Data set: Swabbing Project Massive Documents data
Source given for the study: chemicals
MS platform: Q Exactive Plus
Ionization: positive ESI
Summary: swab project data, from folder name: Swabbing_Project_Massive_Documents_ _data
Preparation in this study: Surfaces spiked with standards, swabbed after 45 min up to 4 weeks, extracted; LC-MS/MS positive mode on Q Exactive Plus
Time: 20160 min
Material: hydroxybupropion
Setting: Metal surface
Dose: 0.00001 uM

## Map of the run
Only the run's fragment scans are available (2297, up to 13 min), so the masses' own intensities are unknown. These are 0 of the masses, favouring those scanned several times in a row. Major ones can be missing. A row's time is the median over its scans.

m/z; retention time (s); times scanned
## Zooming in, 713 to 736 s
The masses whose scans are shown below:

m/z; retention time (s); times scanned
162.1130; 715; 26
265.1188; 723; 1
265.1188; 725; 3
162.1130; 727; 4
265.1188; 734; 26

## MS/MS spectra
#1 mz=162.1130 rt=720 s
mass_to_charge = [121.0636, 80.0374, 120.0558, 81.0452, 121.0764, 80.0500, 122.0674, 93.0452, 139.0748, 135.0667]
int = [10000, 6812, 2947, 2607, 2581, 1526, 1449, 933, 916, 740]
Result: The ion is C7H16NO3+. This scan alone may not settle the call. Much of the strong signal is not assigned to this ion.

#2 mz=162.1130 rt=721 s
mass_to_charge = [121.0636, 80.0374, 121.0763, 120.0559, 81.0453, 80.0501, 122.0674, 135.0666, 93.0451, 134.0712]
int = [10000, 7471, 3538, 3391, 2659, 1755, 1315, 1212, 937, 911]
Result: The ion is C7H16NO3+. This scan alone may not settle the call. Much of the strong signal is not assigned to this ion.

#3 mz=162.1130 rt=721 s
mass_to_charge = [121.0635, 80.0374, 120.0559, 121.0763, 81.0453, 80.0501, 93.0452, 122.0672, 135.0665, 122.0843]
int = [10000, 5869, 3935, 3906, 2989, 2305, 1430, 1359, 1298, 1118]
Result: The ion is C7H16NO3+. This scan alone may not settle the call. Much of the strong signal is not assigned to this ion.

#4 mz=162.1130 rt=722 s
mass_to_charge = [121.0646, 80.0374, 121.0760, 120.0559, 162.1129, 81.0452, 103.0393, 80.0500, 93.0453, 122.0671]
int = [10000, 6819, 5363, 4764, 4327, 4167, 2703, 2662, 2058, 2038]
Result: The ion is C7H16NO3+. This scan alone may not settle the call.

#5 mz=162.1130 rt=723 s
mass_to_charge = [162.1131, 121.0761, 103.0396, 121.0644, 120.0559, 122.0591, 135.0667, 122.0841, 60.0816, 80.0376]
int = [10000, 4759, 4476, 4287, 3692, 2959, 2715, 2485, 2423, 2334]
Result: The ion is C7H16NO3+.

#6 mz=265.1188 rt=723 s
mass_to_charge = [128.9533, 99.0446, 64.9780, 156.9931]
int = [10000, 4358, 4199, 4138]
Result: Best ion formula, uncertain: C13H17N2O4+. This scan alone may not settle the call.

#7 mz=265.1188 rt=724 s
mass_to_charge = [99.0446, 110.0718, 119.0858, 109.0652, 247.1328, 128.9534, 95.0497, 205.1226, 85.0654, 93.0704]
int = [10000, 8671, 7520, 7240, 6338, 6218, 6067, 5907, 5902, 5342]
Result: Best ion formula, uncertain: C13H17N2O4+. This scan alone may not settle the call.
Peak assignments:
- 85.0654 C5H9O+
- 93.0704 C7H9+
- 95.0497 C6H7O+
- 99.0446 C5H7O2+
- 109.0652 C7H9O+
- 119.0858 C9H11+

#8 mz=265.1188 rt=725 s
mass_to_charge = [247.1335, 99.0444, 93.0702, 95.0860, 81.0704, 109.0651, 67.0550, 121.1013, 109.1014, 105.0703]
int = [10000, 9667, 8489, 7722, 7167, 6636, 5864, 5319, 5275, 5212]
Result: Best ion formula, uncertain: C13H17N2O4+. This scan alone may not settle the call.
Peak assignments:
- 67.0550 C5H7+
- 81.0704 C6H9+
- 93.0702 C7H9+
- 95.0860 C7H11+
- 99.0444 C5H7O2+
- 105.0703 C8H9+
- 109.0651 C7H9O+
- 109.1014 C8H13+

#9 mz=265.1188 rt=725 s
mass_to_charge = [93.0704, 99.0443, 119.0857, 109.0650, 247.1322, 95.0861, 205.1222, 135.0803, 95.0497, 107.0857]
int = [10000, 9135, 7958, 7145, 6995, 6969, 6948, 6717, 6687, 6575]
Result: Best ion formula, uncertain: C13H17N2O4+. This scan alone may not settle the call.
Peak assignments:
- 93.0704 C7H9+
- 95.0497 C6H7O+
- 95.0861 C7H11+
- 99.0443 C5H7O2+
- 107.0857 C8H11+
- 109.0650 C7H9O+
- 119.0857 C9H11+

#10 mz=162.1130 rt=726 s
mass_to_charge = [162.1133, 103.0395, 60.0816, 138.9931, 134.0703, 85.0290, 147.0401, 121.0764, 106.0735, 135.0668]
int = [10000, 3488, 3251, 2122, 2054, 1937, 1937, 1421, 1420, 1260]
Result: The ion is C7H16NO3+.

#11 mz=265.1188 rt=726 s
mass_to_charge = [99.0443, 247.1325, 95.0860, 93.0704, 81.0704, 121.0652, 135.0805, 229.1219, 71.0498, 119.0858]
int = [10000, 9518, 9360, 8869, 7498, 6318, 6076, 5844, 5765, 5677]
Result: Best ion formula, uncertain: C13H17N2O4+. This scan alone may not settle the call.
Peak assignments:
- 71.0498 C4H7O+
- 81.0704 C6H9+
- 93.0704 C7H9+
- 95.0860 C7H11+
- 99.0443 C5H7O2+
- 119.0858 C9H11+
- 121.0652 C8H9O+

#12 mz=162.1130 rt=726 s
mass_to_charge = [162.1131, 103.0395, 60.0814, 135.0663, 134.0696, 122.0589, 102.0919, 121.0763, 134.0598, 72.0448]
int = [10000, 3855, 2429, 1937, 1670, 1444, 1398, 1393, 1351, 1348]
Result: The ion is C7H16NO3+.

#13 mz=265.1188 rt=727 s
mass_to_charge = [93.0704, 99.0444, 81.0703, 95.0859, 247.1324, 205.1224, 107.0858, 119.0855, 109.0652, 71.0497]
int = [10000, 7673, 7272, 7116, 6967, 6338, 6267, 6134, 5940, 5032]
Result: Best ion formula, uncertain: C13H17N2O4+. This scan alone may not settle the call.
Peak assignments:
- 71.0497 C4H7O+
- 81.0703 C6H9+
- 93.0704 C7H9+
- 95.0859 C7H11+
- 99.0444 C5H7O2+
- 107.0858 C8H11+
- 109.0652 C7H9O+
- 119.0855 C9H11+

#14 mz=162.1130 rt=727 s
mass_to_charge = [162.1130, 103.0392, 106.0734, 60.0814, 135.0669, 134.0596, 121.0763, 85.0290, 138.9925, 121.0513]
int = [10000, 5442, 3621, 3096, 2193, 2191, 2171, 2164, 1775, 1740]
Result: The ion is C7H16NO3+.

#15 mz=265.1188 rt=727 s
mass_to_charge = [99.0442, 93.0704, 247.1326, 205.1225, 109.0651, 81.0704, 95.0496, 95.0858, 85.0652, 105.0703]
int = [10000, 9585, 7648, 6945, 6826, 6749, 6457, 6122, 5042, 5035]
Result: Best ion formula, uncertain: C13H17N2O4+. This scan alone may not settle the call.
Peak assignments:
- 81.0704 C6H9+
- 85.0652 C5H9O+
- 93.0704 C7H9+
- 95.0496 C6H7O+
- 95.0858 C7H11+
- 99.0442 C5H7O2+
- 105.0703 C8H9+
- 109.0651 C7H9O+

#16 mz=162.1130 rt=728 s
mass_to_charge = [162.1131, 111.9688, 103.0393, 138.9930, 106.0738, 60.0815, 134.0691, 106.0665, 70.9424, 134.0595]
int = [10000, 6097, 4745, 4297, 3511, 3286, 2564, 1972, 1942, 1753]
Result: The ion is C7H16NO3+.

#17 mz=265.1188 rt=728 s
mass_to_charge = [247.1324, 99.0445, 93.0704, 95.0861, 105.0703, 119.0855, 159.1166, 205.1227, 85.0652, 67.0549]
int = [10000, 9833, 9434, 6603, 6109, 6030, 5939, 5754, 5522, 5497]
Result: Best ion formula, uncertain: C13H17N2O4+. This scan alone may not settle the call.
Peak assignments:
- 67.0549 C5H7+
- 85.0652 C5H9O+
- 93.0704 C7H9+
- 95.0861 C7H11+
- 99.0445 C5H7O2+
- 105.0703 C8H9+
- 119.0855 C9H11+
- 159.1166 C12H15+
Chance of each structure for C13H16N2O4 [M+H]+:
- Phenylacetylglutamine, NC(=O)CCC(NC(=O)Cc1ccccc1)C(=O)O, p=0.17
- other, p=0.83

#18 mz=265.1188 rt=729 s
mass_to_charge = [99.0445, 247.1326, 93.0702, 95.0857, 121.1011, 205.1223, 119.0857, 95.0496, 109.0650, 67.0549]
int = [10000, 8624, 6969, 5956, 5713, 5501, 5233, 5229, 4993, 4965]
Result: Best ion formula, uncertain: C13H17N2O4+. This scan alone may not settle the call.
Peak assignments:
- 67.0549 C5H7+
- 93.0702 C7H9+
- 95.0496 C6H7O+
- 95.0857 C7H11+
- 99.0445 C5H7O2+
- 109.0650 C7H9O+
- 119.0857 C9H11+
Chance of each structure for C13H16N2O4 [M+H]+:
- Phenylacetylglutamine, NC(=O)CCC(NC(=O)Cc1ccccc1)C(=O)O, p=0.17
- other, p=0.83

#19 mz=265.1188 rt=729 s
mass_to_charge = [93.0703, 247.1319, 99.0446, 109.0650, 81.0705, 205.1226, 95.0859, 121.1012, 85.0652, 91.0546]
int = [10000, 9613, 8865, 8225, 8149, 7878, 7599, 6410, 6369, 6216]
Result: Best ion formula, uncertain: C13H17N2O4+. This scan alone may not settle the call.
Peak assignments:
- 81.0705 C6H9+
- 85.0652 C5H9O+
- 91.0546 C7H7+
- 93.0703 C7H9+
- 95.0859 C7H11+
- 99.0446 C5H7O2+
- 109.0650 C7H9O+
Chance of each structure for C13H16N2O4 [M+H]+:
- Phenylacetylglutamine, NC(=O)CCC(NC(=O)Cc1ccccc1)C(=O)O, p=0.17
- other, p=0.83

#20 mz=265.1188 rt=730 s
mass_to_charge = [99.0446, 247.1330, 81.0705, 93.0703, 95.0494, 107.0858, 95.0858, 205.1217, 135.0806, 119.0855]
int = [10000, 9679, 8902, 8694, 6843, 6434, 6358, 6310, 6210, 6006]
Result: Best ion formula, uncertain: C13H17N2O4+. This scan alone may not settle the call.
Peak assignments:
- 81.0705 C6H9+
- 93.0703 C7H9+
- 95.0494 C6H7O+
- 95.0858 C7H11+
- 99.0446 C5H7O2+
- 107.0858 C8H11+
- 119.0855 C9H11+
Chance of each structure for C13H16N2O4 [M+H]+:
- Phenylacetylglutamine, NC(=O)CCC(NC(=O)Cc1ccccc1)C(=O)O, p=0.17
- other, p=0.83

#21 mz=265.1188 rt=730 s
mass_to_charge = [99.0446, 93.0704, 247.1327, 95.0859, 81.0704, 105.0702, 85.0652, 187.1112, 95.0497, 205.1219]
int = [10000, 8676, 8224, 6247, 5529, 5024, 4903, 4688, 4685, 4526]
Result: Best ion formula, uncertain: C13H17N2O4+. This scan alone may not settle the call.
Peak assignments:
- 81.0704 C6H9+
- 85.0652 C5H9O+
- 93.0704 C7H9+
- 95.0497 C6H7O+
- 95.0859 C7H11+
- 99.0446 C5H7O2+
- 105.0702 C8H9+
Chance of each structure for C13H16N2O4 [M+H]+:
- Phenylacetylglutamine, NC(=O)CCC(NC(=O)Cc1ccccc1)C(=O)O, p=0.17
- other, p=0.83

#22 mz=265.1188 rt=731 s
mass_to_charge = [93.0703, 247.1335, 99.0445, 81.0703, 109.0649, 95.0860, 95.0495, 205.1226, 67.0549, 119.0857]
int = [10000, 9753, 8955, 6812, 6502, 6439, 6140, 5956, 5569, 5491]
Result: Best ion formula, uncertain: C13H17N2O4+. This scan alone may not settle the call.
Peak assignments:
- 67.0549 C5H7+
- 81.0703 C6H9+
- 93.0703 C7H9+
- 95.0495 C6H7O+
- 95.0860 C7H11+
- 99.0445 C5H7O2+
- 109.0649 C7H9O+
- 119.0857 C9H11+
Chance of each structure for C13H16N2O4 [M+H]+:
- Phenylacetylglutamine, NC(=O)CCC(NC(=O)Cc1ccccc1)C(=O)O, p=0.17
- other, p=0.83

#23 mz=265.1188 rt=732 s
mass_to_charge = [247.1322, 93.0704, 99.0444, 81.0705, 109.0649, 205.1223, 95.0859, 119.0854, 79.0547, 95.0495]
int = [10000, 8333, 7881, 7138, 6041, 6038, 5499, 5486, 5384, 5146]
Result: Best ion formula, uncertain: C13H17N2O4+. This scan alone may not settle the call.
Peak assignments:
- 79.0547 C6H7+
- 81.0705 C6H9+
- 93.0704 C7H9+
- 95.0495 C6H7O+
- 95.0859 C7H11+
- 99.0444 C5H7O2+
- 109.0649 C7H9O+
- 119.0854 C9H11+
Chance of each structure for C13H16N2O4 [M+H]+:
- Phenylacetylglutamine, NC(=O)CCC(NC(=O)Cc1ccccc1)C(=O)O, p=0.17
- other, p=0.83

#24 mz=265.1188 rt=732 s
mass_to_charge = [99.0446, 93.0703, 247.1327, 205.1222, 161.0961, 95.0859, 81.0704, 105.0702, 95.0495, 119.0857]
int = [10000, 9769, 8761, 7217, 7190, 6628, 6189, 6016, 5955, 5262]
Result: Best ion formula, uncertain: C13H17N2O4+. This scan alone may not settle the call.
Peak assignments:
- 81.0704 C6H9+
- 93.0703 C7H9+
- 95.0495 C6H7O+
- 95.0859 C7H11+
- 99.0446 C5H7O2+
- 105.0702 C8H9+
- 119.0857 C9H11+
- 161.0961 C11H13O+
Chance of each structure for C13H16N2O4 [M+H]+:
- Phenylacetylglutamine, NC(=O)CCC(NC(=O)Cc1ccccc1)C(=O)O, p=0.17
- other, p=0.83

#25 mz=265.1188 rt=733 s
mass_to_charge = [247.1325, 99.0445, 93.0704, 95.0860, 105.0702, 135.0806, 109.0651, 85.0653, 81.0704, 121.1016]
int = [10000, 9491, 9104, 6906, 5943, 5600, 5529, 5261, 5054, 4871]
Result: Best ion formula, uncertain: C13H17N2O4+. This scan alone may not settle the call.
Peak assignments:
- 81.0704 C6H9+
- 85.0653 C5H9O+
- 93.0704 C7H9+
- 95.0860 C7H11+
- 99.0445 C5H7O2+
- 105.0702 C8H9+
- 109.0651 C7H9O+
Chance of each structure for C13H16N2O4 [M+H]+:
- Phenylacetylglutamine, NC(=O)CCC(NC(=O)Cc1ccccc1)C(=O)O, p=0.17
- other, p=0.83

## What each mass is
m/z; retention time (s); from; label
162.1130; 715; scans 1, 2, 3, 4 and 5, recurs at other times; probably C7H16NO3+ (the spectrum may be mixed) (perhaps background, or a peak's tail)
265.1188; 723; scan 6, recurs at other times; tentatively C13H17N2O4+ (perhaps background, or a peak's tail)
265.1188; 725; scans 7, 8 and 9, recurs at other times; tentatively C13H17N2O4+ (perhaps background, or a peak's tail)
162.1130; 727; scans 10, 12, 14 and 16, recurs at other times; probably C7H16NO3+ (perhaps background, or a peak's tail)
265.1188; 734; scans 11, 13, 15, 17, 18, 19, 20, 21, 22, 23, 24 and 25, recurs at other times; tentatively C13H17N2O4+ (perhaps background, or a peak's tail)